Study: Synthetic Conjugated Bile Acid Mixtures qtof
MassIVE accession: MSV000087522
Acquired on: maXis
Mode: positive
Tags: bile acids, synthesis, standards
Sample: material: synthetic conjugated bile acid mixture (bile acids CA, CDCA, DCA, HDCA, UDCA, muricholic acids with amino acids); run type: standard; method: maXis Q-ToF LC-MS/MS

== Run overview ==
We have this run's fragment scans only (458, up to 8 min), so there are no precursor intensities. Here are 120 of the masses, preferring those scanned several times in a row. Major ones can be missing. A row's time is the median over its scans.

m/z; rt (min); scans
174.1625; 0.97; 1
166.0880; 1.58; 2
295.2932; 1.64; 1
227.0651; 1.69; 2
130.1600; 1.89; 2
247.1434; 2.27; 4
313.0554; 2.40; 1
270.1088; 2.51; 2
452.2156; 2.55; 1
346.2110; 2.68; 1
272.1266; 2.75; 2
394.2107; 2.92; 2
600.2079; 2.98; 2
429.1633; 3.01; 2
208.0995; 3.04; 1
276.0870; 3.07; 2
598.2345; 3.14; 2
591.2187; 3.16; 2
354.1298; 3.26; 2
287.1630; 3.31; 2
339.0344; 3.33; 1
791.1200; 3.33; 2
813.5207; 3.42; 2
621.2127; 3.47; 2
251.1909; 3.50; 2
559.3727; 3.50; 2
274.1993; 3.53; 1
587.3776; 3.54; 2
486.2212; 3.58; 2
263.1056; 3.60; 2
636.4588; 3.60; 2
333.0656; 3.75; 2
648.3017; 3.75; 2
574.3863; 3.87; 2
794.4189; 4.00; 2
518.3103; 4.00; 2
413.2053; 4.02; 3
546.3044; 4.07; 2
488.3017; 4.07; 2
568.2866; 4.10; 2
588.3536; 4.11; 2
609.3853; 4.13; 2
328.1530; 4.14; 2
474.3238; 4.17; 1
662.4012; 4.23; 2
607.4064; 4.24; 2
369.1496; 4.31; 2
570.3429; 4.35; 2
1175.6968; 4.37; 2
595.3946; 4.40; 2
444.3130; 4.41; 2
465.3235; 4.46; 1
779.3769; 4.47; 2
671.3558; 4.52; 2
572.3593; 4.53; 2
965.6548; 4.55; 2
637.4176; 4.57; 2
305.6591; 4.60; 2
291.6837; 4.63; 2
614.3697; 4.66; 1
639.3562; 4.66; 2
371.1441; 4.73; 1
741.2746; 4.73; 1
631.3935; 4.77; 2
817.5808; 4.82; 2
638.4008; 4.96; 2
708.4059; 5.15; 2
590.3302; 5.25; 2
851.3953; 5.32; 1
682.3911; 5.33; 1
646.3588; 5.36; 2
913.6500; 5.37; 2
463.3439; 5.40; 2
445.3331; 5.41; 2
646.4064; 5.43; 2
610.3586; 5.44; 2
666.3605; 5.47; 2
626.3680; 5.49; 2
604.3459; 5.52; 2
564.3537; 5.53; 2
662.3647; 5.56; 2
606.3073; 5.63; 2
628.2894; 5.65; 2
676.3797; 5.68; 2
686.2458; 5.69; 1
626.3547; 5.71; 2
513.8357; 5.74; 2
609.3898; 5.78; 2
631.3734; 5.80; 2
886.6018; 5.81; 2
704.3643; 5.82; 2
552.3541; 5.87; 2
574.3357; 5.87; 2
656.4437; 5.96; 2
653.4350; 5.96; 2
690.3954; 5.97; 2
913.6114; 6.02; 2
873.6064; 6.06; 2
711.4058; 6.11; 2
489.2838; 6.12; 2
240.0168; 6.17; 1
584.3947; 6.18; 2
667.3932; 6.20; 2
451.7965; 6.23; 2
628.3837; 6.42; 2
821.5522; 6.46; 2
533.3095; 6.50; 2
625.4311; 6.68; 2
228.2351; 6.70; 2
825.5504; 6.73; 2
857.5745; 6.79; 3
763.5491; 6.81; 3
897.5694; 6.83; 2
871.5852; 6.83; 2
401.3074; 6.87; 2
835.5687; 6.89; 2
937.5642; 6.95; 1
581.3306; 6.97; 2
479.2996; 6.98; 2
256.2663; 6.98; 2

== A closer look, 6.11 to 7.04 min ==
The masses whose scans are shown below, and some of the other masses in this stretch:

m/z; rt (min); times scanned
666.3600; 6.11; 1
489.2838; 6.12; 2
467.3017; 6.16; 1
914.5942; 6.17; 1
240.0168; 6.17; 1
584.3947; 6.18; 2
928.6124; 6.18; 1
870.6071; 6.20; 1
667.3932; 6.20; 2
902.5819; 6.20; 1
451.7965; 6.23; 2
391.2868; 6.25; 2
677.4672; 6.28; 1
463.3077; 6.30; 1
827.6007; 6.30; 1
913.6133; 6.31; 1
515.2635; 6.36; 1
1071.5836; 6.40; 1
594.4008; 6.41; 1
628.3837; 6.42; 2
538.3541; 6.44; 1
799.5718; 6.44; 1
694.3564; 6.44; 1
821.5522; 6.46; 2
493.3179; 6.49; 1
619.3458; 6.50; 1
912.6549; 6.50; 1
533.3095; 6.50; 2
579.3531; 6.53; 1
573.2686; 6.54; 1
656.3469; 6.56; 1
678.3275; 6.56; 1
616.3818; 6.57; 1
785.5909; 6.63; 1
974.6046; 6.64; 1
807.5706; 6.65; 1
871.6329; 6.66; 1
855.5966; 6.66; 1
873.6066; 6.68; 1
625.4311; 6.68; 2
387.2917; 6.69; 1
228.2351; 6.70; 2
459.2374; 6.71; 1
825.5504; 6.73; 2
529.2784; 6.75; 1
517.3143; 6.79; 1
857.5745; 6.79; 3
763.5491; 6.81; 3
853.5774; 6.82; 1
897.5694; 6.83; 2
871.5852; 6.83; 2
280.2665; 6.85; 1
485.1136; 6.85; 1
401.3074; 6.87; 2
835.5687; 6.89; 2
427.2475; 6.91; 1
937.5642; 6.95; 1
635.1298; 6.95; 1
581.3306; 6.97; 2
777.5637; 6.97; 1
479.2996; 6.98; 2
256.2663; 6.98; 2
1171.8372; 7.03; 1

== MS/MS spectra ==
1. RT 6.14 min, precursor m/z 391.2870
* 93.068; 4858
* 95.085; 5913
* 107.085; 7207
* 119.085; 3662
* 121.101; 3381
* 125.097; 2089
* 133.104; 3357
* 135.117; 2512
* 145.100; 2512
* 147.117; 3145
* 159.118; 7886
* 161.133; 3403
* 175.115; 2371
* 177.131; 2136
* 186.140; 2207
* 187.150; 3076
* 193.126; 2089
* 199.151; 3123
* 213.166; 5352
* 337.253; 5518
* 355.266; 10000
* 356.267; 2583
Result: Ion formula C24H39O4+; adduct and structure open. Class: Steroids and steroid derivatives.
Structure candidates for C24H38O4 [M+H]+, most likely first:
  6beta-Hydroxy-3-oxo-5beta-cholan-24-oic Acid, CC(CCC(=O)O)C1CCC2C3CC(O)C4CC(=O)CCC4(C)C3CCC12C: 0.08
  7alpha-hydroxy-3-oxo-5beta-cholan-24-oate, CC(CCC(=O)O)C1CCC2C3C(O)CC4CC(=O)CCC4(C)C3CCC12C: 0.07
  something else: 0.85
Peaks:
  95.085: C7H11+
  107.085: C8H11+
  119.085: C9H11+
  121.101: C9H13+
  125.097: C8H13O+
  133.104: C10H13+
  135.117: C10H15+
  145.100: C11H13+
  147.117: C11H15+
  159.118: C12H15+
  161.133: C12H17+
  187.150: C14H19+
  199.151: C15H19+
  213.166: C16H21+
  337.253: C24H33O+
  355.266: C24H35O2+

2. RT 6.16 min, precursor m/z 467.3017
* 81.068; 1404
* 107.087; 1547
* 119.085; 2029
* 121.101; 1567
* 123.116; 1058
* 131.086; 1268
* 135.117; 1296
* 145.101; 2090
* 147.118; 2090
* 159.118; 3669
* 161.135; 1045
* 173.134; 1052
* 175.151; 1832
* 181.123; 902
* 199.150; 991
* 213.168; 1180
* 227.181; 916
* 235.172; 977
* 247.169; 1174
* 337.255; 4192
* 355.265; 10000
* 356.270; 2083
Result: Unassigned.

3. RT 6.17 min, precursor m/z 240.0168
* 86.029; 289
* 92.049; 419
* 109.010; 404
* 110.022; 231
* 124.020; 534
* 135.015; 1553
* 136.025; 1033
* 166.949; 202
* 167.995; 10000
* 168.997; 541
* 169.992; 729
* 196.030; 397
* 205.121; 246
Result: Tentative composition C10H10NO2S2+. Class: Benzothiazoles.
Structure candidates for C10H9NO2S2 [M+H]+, most likely first:
  3-(1,3-benzothiazol-2-ylsulfanyl)propanoic acid, O=C(O)CCSc1nc2ccccc2s1: 0.41
  something else: 0.59
Peaks:
  92.049: C6H6N+
  109.010: C6H5S+
  167.995: C7H6NS2+

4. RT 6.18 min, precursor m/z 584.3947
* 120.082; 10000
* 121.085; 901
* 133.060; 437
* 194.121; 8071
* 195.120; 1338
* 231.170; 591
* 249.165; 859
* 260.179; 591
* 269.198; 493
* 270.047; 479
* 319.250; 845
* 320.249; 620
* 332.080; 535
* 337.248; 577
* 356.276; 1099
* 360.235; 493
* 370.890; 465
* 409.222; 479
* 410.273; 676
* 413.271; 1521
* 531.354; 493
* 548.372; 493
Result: Tentatively CCOC(=O)C(Cc1ccccc1)NC(=O)CCC(C)C1CCC2C3C(O)CC4CC(O)CCC4(C)C3CC(O)C12C or a related isomer (C35H53NO6, [M+H]+).
Structure candidates for C35H53NO6 [M+H]+, most likely first:
  CCOC(=O)C(Cc1ccccc1)NC(=O)CCC(C)C1CCC2C3C(O)CC4CC(O)CCC4(C)C3CC(O)C12C: 0.40
  something else: 0.60
Peaks:
  120.082: C8H10N+
  195.120: C15H15+
  249.165: C19H21+
  319.250: C17H35O5+
  320.249: C16H34NO5+
  410.273: C26H36NO3+
  413.271: C26H37O4+
  531.354: C35H47O4+
  548.372: C35H50NO4+

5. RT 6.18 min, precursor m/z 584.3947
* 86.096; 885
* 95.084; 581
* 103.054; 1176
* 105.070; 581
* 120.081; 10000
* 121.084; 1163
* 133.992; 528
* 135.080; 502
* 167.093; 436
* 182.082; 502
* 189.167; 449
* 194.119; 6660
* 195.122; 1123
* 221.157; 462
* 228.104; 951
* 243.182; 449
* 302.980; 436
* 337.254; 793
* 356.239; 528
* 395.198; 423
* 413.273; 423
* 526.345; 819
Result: Likely formula C35H53NO6 ([M+H]+, ion C35H54NO6+). This scan alone may not settle the call.
Structure candidates for C35H53NO6 [M+H]+, most likely first:
  CCOC(=O)C(Cc1ccccc1)NC(=O)CCC(C)C1CCC2C3C(O)CC4CC(O)CCC4(C)C3CC(O)C12C: 0.29
  something else: 0.71
Peaks:
  86.096: C5H12N+
  103.054: C8H7+
  105.070: C8H9+
  120.081: C8H10N+
  135.080: C9H11O+
  167.093: C6H15O5+
  182.082: C9H12NO3+
  189.167: C14H21+
  194.119: C11H16NO2+
  221.157: C14H21O2+
  228.104: C14H14NO2+
  337.254: C24H33O+
  413.273: C26H37O4+

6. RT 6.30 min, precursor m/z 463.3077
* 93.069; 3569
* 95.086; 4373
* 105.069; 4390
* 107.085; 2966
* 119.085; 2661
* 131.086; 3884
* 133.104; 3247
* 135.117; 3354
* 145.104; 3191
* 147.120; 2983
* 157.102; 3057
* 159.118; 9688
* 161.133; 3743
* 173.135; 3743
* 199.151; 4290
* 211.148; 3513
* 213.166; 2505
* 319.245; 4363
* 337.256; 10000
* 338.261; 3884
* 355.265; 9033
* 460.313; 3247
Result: Tentative composition C27H43O6+. Class: Steroids and steroid derivatives.
Peaks:
  93.069: C7H9+
  95.086: C7H11+
  105.069: C8H9+
  107.085: C8H11+
  119.085: C9H11+
  131.086: C10H11+
  133.104: C10H13+
  135.117: C10H15+
  157.102: C12H13+
  159.118: C12H15+
  161.133: C12H17+
  173.135: C13H17+
  199.151: C15H19+
  211.148: C16H19+
  213.166: C16H21+
  319.245: C24H31+
  337.256: C24H33O+
  355.265: C24H35O2+

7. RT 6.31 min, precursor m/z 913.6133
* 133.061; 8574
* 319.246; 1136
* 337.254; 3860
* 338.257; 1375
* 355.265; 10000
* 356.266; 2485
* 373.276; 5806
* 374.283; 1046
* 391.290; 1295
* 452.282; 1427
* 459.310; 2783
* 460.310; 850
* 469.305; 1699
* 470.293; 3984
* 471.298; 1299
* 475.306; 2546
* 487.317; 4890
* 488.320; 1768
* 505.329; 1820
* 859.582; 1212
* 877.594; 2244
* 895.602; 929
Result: Tentative composition C52H85N2O11+.
Structure candidates for C52H84N2O11 [M+H]+, most likely first:
  CC(CCC(=O)NCC(=O)OC1CCC2(C)C(C1)CC(O)C1C2CC(O)C2(C)C(C(C)CCC(=O)NCC(=O)O)CCC12)C1CCC2C3C(O)CC4CC(O)CCC4(C)C3CC(O)C12C: 0.40
  CC(CCC(=O)NCC(=O)OC1CC2C(C(O)CC3CC(O)CCC32C)C2CCC(C(C)CCC(=O)C(N)C(=O)O)C12C)C1CCC2C3C(O)CC4CC(O)CCC4(C)C3CC(O)C12C: 0.04
  something else: 0.56
Peaks:
  133.061: C4H9N2O3+
  337.254: C24H33O+
  373.276: C24H37O3+
  452.282: C28H38NO4+
  460.310: C27H42NO5+
  470.293: C28H40NO5+
  859.582: C52H79N2O8+
  877.594: C52H81N2O9+
  895.602: C52H83N2O10+

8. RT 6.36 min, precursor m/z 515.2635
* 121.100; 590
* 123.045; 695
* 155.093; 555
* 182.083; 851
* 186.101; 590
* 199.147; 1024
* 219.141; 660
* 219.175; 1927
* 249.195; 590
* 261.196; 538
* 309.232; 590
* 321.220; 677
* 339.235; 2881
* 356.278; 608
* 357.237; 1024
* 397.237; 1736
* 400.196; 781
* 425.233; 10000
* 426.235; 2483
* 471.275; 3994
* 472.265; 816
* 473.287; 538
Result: Mass differences fit CO2 to 471.275, C6H8O6 to 339.235.

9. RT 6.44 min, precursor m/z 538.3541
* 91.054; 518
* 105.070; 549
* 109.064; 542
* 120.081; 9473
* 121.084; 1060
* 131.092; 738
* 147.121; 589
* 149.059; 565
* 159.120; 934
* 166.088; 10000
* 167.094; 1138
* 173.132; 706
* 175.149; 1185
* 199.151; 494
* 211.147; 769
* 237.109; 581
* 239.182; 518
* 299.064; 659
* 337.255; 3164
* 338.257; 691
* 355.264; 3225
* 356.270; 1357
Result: Ion formula C33H48NO5+; adduct and structure open. Class: Steroids and steroid derivatives.
Peaks:
  91.054: C7H7+
  105.070: C8H9+
  109.064: C7H9O+
  120.081: C8H10N+
  149.059: C9H9O2+
  166.088: C9H12NO2+
  173.132: C13H17+
  175.149: C13H19+
  199.151: C15H19+
  239.182: C18H23+
  337.255: C24H33O+
  355.264: C24H35O2+

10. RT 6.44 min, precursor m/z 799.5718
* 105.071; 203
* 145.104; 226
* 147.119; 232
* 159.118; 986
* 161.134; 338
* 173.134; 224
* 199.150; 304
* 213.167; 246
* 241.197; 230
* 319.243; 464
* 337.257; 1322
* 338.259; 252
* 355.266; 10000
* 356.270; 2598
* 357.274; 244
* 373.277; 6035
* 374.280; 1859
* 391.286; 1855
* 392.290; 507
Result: Tentative composition C48H79O9+. This scan alone may not settle the call.
Structure candidates for C48H78O9 [M+H]+, most likely first:
  CC(CCC(=O)OC1CCC2(C)C(C1)CC(O)C1C2CC(O)C2(C)C(C(C)CCC(=O)O)CCC12)C1CCC2C3C(O)CC4CC(O)CCC4(C)C3CC(O)C12C: 0.21
  CC(CCC(=O)OC(=O)CCC(C)C1CCC2C3C(O)CC4CC(O)CCC4(C)C3CC(O)C12C)C1CCC2C3C(O)CC4CC(O)CCC4(C)C3CC(O)C12C: 0.18
  something else: 0.61
Peaks:
  159.118: C12H15+
  319.243: C24H31+
  355.266: C24H35O2+
  373.277: C24H37O3+
  391.286: C24H39O4+

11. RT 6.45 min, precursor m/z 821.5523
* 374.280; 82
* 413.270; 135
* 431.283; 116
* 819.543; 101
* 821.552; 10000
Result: Likely formula C48H78O9 ([M+Na]+, ion C48H78NaO9+). This scan alone may not settle the call.
Structure candidates for C48H78O9 [M+Na]+, most likely first:
  CC(CCC(=O)OC1CCC2(C)C(C1)CC(O)C1C2CC(O)C2(C)C(C(C)CCC(=O)O)CCC12)C1CCC2C3C(O)CC4CC(O)CCC4(C)C3CC(O)C12C: 0.33
  something else: 0.67

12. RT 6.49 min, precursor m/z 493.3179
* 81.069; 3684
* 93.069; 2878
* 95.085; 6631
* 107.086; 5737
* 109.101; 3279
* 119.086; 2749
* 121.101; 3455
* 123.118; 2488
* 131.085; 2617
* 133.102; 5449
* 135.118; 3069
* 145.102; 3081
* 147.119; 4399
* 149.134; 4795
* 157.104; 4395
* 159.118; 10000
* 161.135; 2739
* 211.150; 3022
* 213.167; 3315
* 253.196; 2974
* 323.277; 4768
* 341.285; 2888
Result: Candidate ion formulas, none certain: C28H45O7+ 0.56; C25H49O7S+ 0.27. Assuming C28H45O7+: peaks explained: 341.285 C24H37O+, 323.277 C24H35+, 253.196 C19H25+, 213.167 C16H21+, 211.150 C16H19+, 159.118 C12H15+, 157.104 C12H13+, 149.134 C11H17+, 147.119 C11H15+, 145.102 C11H13+, 135.118 C10H15+, 133.102 C10H13+, 131.085 C10H11+, 123.118 C9H15+, 121.101 C9H13+, 119.086 C9H11+, 109.101 C8H13+, 107.086 C8H11+, 95.085 C7H11+, 93.069 C7H9+, 81.069 C6H9+.

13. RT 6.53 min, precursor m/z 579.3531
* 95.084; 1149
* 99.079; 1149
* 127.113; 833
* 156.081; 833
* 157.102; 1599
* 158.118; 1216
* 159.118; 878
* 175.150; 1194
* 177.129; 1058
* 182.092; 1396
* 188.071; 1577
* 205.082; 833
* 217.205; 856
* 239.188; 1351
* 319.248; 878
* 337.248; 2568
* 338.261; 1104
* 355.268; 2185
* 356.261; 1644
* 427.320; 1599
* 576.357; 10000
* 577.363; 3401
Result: Not annotated.

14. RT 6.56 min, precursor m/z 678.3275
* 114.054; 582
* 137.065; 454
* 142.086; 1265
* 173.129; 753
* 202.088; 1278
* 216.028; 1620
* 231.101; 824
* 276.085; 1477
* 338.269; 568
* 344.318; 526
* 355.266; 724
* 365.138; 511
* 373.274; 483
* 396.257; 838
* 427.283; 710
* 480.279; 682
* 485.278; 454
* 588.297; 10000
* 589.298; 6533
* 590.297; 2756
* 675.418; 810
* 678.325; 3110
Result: Candidate ion formulas, none certain: C38H48NO10+ 0.15.

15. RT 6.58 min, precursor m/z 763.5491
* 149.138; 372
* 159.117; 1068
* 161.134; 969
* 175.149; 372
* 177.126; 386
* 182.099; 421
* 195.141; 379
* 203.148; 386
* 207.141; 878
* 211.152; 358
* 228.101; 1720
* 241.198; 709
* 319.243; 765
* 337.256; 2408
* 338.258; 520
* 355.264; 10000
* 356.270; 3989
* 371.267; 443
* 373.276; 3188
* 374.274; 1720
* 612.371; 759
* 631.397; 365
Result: Tentative composition C48H75O7+.
Structure candidates for C48H74O7 [M+H]+, most likely first:
  CC(CCC(=O)OC1CCC2(C)C(CC(=O)C3C2CCC2(C)C(C(C)CCC(=O)O)CCC32)C1)C1CCC2C3CCC4CC(O)CC(=O)C4(C)C3CCC12C: 0.05
  CC(CCC(=O)OC1CCC2(C)C(CC(=O)C3C2CCC2(C)C(C(C)CCC(=O)O)CCC32)C1)C1CCC2C3C(=O)CC4CC(O)CCC4(C)C3CCC12C: 0.05
  something else: 0.90
Peaks:
  159.117: C12H15+
  161.134: C12H17+
  207.141: C13H19O2+
  241.198: C18H25+
  319.243: C24H31+
  337.256: C24H33O+
  355.264: C24H35O2+
  373.276: C24H37O3+

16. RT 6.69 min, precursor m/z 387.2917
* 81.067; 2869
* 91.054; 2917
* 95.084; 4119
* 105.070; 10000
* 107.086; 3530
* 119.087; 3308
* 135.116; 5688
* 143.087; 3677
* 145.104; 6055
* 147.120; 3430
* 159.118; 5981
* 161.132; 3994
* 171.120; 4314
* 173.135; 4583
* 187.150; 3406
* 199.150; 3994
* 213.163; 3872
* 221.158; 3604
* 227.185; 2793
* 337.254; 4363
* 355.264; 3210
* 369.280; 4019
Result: Ion formula C25H39O3+; adduct and structure open. Class: Steroids and steroid derivatives.
Peaks:
  91.054: C7H7+
  95.084: C7H11+
  105.070: C8H9+
  107.086: C8H11+
  119.087: C9H11+
  135.116: C10H15+
  143.087: C11H11+
  159.118: C12H15+
  161.132: C12H17+
  173.135: C13H17+
  187.150: C14H19+
  199.150: C15H19+
  213.163: C16H21+
  337.254: C24H33O+
  355.264: C24H35O2+
  369.280: C25H37O2+

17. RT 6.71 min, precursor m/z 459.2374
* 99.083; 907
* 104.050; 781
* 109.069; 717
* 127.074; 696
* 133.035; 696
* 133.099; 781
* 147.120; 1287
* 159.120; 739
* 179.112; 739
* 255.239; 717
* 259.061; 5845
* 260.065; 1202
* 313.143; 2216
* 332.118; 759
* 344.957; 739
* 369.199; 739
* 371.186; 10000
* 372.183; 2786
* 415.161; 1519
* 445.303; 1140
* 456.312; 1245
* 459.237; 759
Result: Tentative composition C24H36NaO7+. This scan alone may not settle the call.
Peaks:
  99.083: C6H11O+
  259.061: C12H12NaO5+
  313.143: C17H22NaO4+
  459.237: C24H36NaO7+ precursor

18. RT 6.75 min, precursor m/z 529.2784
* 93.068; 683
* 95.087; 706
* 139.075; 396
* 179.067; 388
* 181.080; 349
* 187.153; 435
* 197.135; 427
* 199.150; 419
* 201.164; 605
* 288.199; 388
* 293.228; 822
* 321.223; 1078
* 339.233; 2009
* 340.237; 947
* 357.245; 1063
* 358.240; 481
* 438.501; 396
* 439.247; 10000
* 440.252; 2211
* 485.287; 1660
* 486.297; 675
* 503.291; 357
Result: Mass differences fit CO2 to 485.287. Fragments with one fitting formula: 95.087 C7H11+.

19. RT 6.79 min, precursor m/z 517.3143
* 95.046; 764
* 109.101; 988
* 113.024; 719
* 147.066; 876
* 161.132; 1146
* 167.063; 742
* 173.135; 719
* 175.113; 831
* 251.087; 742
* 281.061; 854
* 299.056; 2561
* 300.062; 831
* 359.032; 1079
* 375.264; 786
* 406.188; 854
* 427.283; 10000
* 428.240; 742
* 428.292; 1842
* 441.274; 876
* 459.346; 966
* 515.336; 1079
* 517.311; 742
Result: Tentative composition C28H46NaO7+.
Structure candidates for C28H46O7 [M+Na]+, most likely first:
  CCOC(=O)OC1CCC2(C)C(C1)CC(O)C1C2CC(O)C2(C)C(C(C)CCC(=O)OC)CCC12: 0.40
  something else: 0.60
Peaks:
  95.046: C4H8NaO+
  113.024: C5H5O3+
  147.066: C6H11O4+
  173.135: C13H17+
  175.113: C12H15O+
  517.311: C28H46NaO7+ precursor

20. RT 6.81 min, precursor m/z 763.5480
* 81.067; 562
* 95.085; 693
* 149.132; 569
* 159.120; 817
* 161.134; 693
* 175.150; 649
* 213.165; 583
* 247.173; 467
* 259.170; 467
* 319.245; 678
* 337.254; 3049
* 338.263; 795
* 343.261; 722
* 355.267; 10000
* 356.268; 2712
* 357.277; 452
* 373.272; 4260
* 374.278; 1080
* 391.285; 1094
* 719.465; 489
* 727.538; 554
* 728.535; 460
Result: Tentative composition C48H75O7+.
Peaks:
  95.085: C7H11+
  149.132: C11H17+
  161.134: C12H17+
  175.150: C13H19+
  213.165: C16H21+
  247.173: C16H23O2+
  259.170: C17H23O2+
  319.245: C24H31+
  337.254: C24H33O+
  343.261: C23H35O2+
  355.267: C24H35O2+
  357.277: C24H37O2+
  373.272: C24H37O3+
  391.285: C24H39O4+
  727.538: C48H71O5+

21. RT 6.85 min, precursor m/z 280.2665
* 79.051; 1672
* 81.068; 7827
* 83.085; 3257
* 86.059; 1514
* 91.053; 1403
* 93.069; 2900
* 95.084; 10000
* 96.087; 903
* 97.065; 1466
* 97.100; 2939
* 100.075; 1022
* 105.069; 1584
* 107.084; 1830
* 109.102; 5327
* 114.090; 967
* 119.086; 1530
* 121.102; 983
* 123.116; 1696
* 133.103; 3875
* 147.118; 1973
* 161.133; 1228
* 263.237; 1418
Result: A weak lead: FA 18:2 amide, C18H33NO, [M+H]+.
Peaks:
  83.085: C6H11+
  86.059: C4H8NO+
  91.053: C7H7+
  93.069: C7H9+
  95.084: C7H11+
  97.065: C6H9O+
  97.100: C7H13+
  100.075: C5H10NO+
  105.069: C8H9+
  107.084: C8H11+
  109.102: C8H13+
  119.086: C9H11+
  121.102: C9H13+
  123.116: C9H15+
  133.103: C10H13+
  147.118: C11H15+
  263.237: C18H31O+

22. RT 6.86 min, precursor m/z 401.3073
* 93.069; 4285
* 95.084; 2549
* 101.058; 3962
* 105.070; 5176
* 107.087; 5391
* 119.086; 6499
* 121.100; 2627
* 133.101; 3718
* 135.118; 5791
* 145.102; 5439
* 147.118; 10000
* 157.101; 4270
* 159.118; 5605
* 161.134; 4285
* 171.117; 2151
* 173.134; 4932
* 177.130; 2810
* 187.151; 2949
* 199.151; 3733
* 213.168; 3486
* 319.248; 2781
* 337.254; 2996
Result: Tentatively CCOC(=O)CCC(C)C1CCC2C3C(O)C(O)C4CC(O)CCC4(C)C3CCC12C (C26H44O5, [M+H-2H2O]+). Class: Steroids and steroid derivatives.
Structure candidates, most likely first:
  CCOC(=O)CCC(C)C1CCC2C3C(O)C(O)C4CC(O)CCC4(C)C3CCC12C as [M+H-2H2O]+: 0.53
  CCOC(=O)CCC(C)C1CCC2C3C=CC4=CC(O)CCC4(C)C3CCC12C as [M+H]+: 0.04
  something else: 0.43
Peaks:
  93.069: C7H9+
  95.084: C7H11+
  101.058: C5H9O2+
  105.070: C8H9+
  107.087: C8H11+
  119.086: C9H11+
  121.100: C9H13+
  133.101: C10H13+
  135.118: C10H15+
  145.102: C11H13+
  147.118: C11H15+
  157.101: C12H13+
  159.118: C12H15+
  161.134: C12H17+
  171.117: C13H15+
  173.134: C13H17+
  177.130: C12H17O+
  187.151: C14H19+
  199.151: C15H19+
  337.254: C24H33O+

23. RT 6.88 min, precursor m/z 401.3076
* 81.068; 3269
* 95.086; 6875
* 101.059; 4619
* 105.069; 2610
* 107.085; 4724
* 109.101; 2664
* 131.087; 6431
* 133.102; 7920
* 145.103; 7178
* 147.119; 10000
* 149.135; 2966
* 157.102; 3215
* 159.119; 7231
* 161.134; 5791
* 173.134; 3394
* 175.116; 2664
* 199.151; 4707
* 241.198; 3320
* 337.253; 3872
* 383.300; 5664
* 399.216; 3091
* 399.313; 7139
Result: Tentatively CCOC(=O)CCC(C)C1CCC2C3C(O)C(O)C4CC(O)CCC4(C)C3CCC12C (C26H44O5, [M+H-2H2O]+). Class: Steroids and steroid derivatives.
Structure candidates, most likely first:
  CCOC(=O)CCC(C)C1CCC2C3C(O)C(O)C4CC(O)CCC4(C)C3CCC12C as [M+H-2H2O]+: 0.53
  CCOC(=O)CCC(C)C1CCC2C3C=CC4=CC(O)CCC4(C)C3CCC12C as [M+H]+: 0.04
  something else: 0.43
Peaks:
  95.086: C7H11+
  101.059: C5H9O2+
  105.069: C8H9+
  107.085: C8H11+
  109.101: C8H13+
  131.087: C10H11+
  133.102: C10H13+
  145.103: C11H13+
  147.119: C11H15+
  149.135: C11H17+
  157.102: C12H13+
  159.119: C12H15+
  161.134: C12H17+
  173.134: C13H17+
  199.151: C15H19+
  241.198: C18H25+
  337.253: C24H33O+
  383.300: C26H39O2+

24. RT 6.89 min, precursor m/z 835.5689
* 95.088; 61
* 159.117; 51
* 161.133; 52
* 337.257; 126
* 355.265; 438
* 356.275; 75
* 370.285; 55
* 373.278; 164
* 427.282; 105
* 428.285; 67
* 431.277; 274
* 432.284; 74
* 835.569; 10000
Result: Tentative composition C49H80NaO9+. This ion alone may not settle the call.
Peaks:
  95.088: C7H11+
  835.569: C49H80NaO9+ precursor

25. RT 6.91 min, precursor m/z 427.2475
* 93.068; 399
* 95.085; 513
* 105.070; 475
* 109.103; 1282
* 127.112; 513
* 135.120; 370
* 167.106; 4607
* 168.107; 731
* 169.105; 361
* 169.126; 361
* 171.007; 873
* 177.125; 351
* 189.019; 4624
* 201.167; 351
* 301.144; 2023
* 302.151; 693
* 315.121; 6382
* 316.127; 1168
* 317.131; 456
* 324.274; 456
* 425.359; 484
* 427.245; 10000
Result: Likely formula C24H36O5 ([M+Na]+, ion C24H36NaO5+). Class: Benzene and substituted derivatives.
Structure candidates for C24H36O5 [M+Na]+, most likely first:
  CCCCC(CC)COC(=O)c1ccccc1C(=O)OCC(CC)CCC(C)=O (in silico): 0.08
  2-O-octanoyl 1-O-octyl benzene-1,2-dicarboxylate, CCCCCCCCOC(=O)c1ccccc1C(=O)OC(=O)CCCCCCC: 0.05
  something else: 0.87
Peaks:
  109.103: C8H13+
  127.112: C8H15O+
  177.125: C10H18NaO+
  201.167: C15H21+
  315.121: C16H20NaO5+
  427.245: C24H36NaO5+ precursor

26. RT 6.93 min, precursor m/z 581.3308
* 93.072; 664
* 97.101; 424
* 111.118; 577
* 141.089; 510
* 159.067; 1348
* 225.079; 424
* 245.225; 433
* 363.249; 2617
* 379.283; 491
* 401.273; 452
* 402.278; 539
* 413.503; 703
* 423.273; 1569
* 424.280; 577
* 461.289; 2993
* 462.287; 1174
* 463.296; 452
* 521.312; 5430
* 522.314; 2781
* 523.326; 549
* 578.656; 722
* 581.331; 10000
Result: Likely formula C29H50O10 ([M+Na]+, ion C29H50NaO10+). This scan alone may not settle the call.
Peaks:
  97.101: C7H13+
  111.118: C8H15+
  141.089: C6H14NaO2+
  159.067: C7H11O4+
  225.079: C11H13O5+
  363.249: C20H36NaO4+
  521.312: C27H46NaO8+
  581.331: C29H50NaO10+ precursor

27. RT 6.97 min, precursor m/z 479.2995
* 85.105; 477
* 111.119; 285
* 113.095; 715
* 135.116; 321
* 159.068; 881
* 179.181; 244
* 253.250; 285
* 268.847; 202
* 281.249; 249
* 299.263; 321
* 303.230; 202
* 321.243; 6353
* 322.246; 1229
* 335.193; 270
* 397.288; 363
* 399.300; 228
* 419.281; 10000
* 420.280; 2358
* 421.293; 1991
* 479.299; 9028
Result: Likely formula C25H44O7 ([M+Na]+, ion C25H44NaO7+).
Peaks:
  113.095: C7H13O+
  159.068: C7H11O4+
  479.299: C25H44NaO7+ precursor

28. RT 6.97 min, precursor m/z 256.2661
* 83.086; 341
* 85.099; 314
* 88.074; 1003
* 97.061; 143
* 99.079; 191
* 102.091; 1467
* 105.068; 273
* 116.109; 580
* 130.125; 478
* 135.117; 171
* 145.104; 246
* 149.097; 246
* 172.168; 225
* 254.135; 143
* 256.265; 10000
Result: Tentative composition C16H34NO+. This scan alone may not settle the call.

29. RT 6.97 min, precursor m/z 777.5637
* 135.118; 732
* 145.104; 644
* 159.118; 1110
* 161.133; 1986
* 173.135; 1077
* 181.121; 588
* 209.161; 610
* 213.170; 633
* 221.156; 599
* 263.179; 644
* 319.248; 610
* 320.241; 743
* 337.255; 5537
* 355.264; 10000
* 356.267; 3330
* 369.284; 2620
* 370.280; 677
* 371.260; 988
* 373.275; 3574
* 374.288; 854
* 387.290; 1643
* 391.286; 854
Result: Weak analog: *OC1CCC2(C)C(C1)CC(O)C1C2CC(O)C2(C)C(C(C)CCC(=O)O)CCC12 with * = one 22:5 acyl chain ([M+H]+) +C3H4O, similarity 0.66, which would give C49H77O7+.

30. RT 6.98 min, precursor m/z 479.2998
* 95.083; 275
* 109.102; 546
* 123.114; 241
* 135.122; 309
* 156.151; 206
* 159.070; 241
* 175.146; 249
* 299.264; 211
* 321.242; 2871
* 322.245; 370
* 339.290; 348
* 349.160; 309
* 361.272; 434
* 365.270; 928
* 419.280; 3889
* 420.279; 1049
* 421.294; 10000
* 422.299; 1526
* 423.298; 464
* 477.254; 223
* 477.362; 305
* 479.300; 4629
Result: Likely formula C25H44O7 ([M+Na]+, ion C25H44NaO7+). This scan alone may not settle the call.
Peaks:
  109.102: C8H13+
  419.280: C23H40NaO5+
  479.300: C25H44NaO7+ precursor

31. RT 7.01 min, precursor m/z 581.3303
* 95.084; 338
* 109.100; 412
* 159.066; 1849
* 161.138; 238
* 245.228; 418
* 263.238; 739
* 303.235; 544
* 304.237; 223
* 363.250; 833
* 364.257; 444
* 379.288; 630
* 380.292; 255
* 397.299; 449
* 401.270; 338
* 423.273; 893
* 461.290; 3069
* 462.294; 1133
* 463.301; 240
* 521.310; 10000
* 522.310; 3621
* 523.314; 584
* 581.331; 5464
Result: Likely formula C29H50O10 ([M+Na]+, ion C29H50NaO10+).
Peaks:
  159.066: C7H11O4+
  245.228: C18H29+
  303.235: C20H31O2+
  363.250: C20H36NaO4+
  379.288: C23H39O4+
  521.310: C27H46NaO8+
  581.331: C29H50NaO10+ precursor

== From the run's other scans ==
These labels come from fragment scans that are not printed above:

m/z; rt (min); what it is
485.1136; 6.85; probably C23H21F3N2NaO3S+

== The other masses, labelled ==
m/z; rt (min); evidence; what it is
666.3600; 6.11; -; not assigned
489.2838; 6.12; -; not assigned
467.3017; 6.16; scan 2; not assigned
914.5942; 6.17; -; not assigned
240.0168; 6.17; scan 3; tentatively C10H10NO2S2+
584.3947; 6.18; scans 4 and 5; tentatively CCOC(=O)C(Cc1ccccc1)NC(=O)CCC(C)C1CCC2C3C(O)CC4CC(O)CCC4(C)C3CC(O)C12C or an isomer, C35H53NO6 [M+H]+
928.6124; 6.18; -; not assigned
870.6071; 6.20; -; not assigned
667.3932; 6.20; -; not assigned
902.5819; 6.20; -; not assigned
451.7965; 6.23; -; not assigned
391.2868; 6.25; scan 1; C24H39O4+
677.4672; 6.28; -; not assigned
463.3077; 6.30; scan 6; tentatively C27H43O6+
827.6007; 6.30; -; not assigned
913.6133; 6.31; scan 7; tentatively C52H85N2O11+
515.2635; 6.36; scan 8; not assigned
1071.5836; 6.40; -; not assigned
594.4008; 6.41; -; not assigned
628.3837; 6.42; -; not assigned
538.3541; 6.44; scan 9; C33H48NO5+
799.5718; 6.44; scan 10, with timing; probably [M+H]+ of the molecule that gives 821.5522 (C48H78O9)
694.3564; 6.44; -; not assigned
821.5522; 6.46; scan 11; probably C48H78O9 [M+Na]+
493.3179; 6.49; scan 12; not assigned
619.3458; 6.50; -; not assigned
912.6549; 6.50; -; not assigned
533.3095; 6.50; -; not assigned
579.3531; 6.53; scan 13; not assigned
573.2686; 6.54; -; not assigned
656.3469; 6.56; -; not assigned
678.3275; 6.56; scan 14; not assigned
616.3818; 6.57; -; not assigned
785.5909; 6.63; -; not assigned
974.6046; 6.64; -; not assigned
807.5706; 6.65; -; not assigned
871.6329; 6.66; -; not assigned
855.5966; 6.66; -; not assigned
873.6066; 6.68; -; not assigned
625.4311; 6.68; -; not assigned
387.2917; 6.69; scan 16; C25H39O3+
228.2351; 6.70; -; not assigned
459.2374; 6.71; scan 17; tentatively C24H36NaO7+
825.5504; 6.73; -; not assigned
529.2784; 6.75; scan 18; not assigned
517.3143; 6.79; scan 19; tentatively C28H46NaO7+
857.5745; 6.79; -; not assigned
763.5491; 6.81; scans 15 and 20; tentatively C48H75O7+
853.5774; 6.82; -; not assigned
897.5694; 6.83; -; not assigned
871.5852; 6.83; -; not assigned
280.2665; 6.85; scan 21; tentatively FA 18:2 amide, C18H33NO [M+H]+
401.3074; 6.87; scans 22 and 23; tentatively CCOC(=O)CCC(C)C1CCC2C3C(O)C(O)C4CC(O)CCC4(C)C3CCC12C, C26H44O5 [M+H-2H2O]+
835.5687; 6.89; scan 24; tentatively C49H80NaO9+
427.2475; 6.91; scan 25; probably C24H36O5 [M+Na]+
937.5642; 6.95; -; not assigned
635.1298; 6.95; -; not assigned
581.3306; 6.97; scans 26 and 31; probably C29H50O10 [M+Na]+
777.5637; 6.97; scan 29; not assigned
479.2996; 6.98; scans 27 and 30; probably C25H44O7 [M+Na]+
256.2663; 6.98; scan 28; tentatively C16H34NO+
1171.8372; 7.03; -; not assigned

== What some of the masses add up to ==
- At 6.46 min, 2 masses probably come from one molecule, C48H78O9: 821.5522 [M+Na]+ and 799.5718 [M+H]+.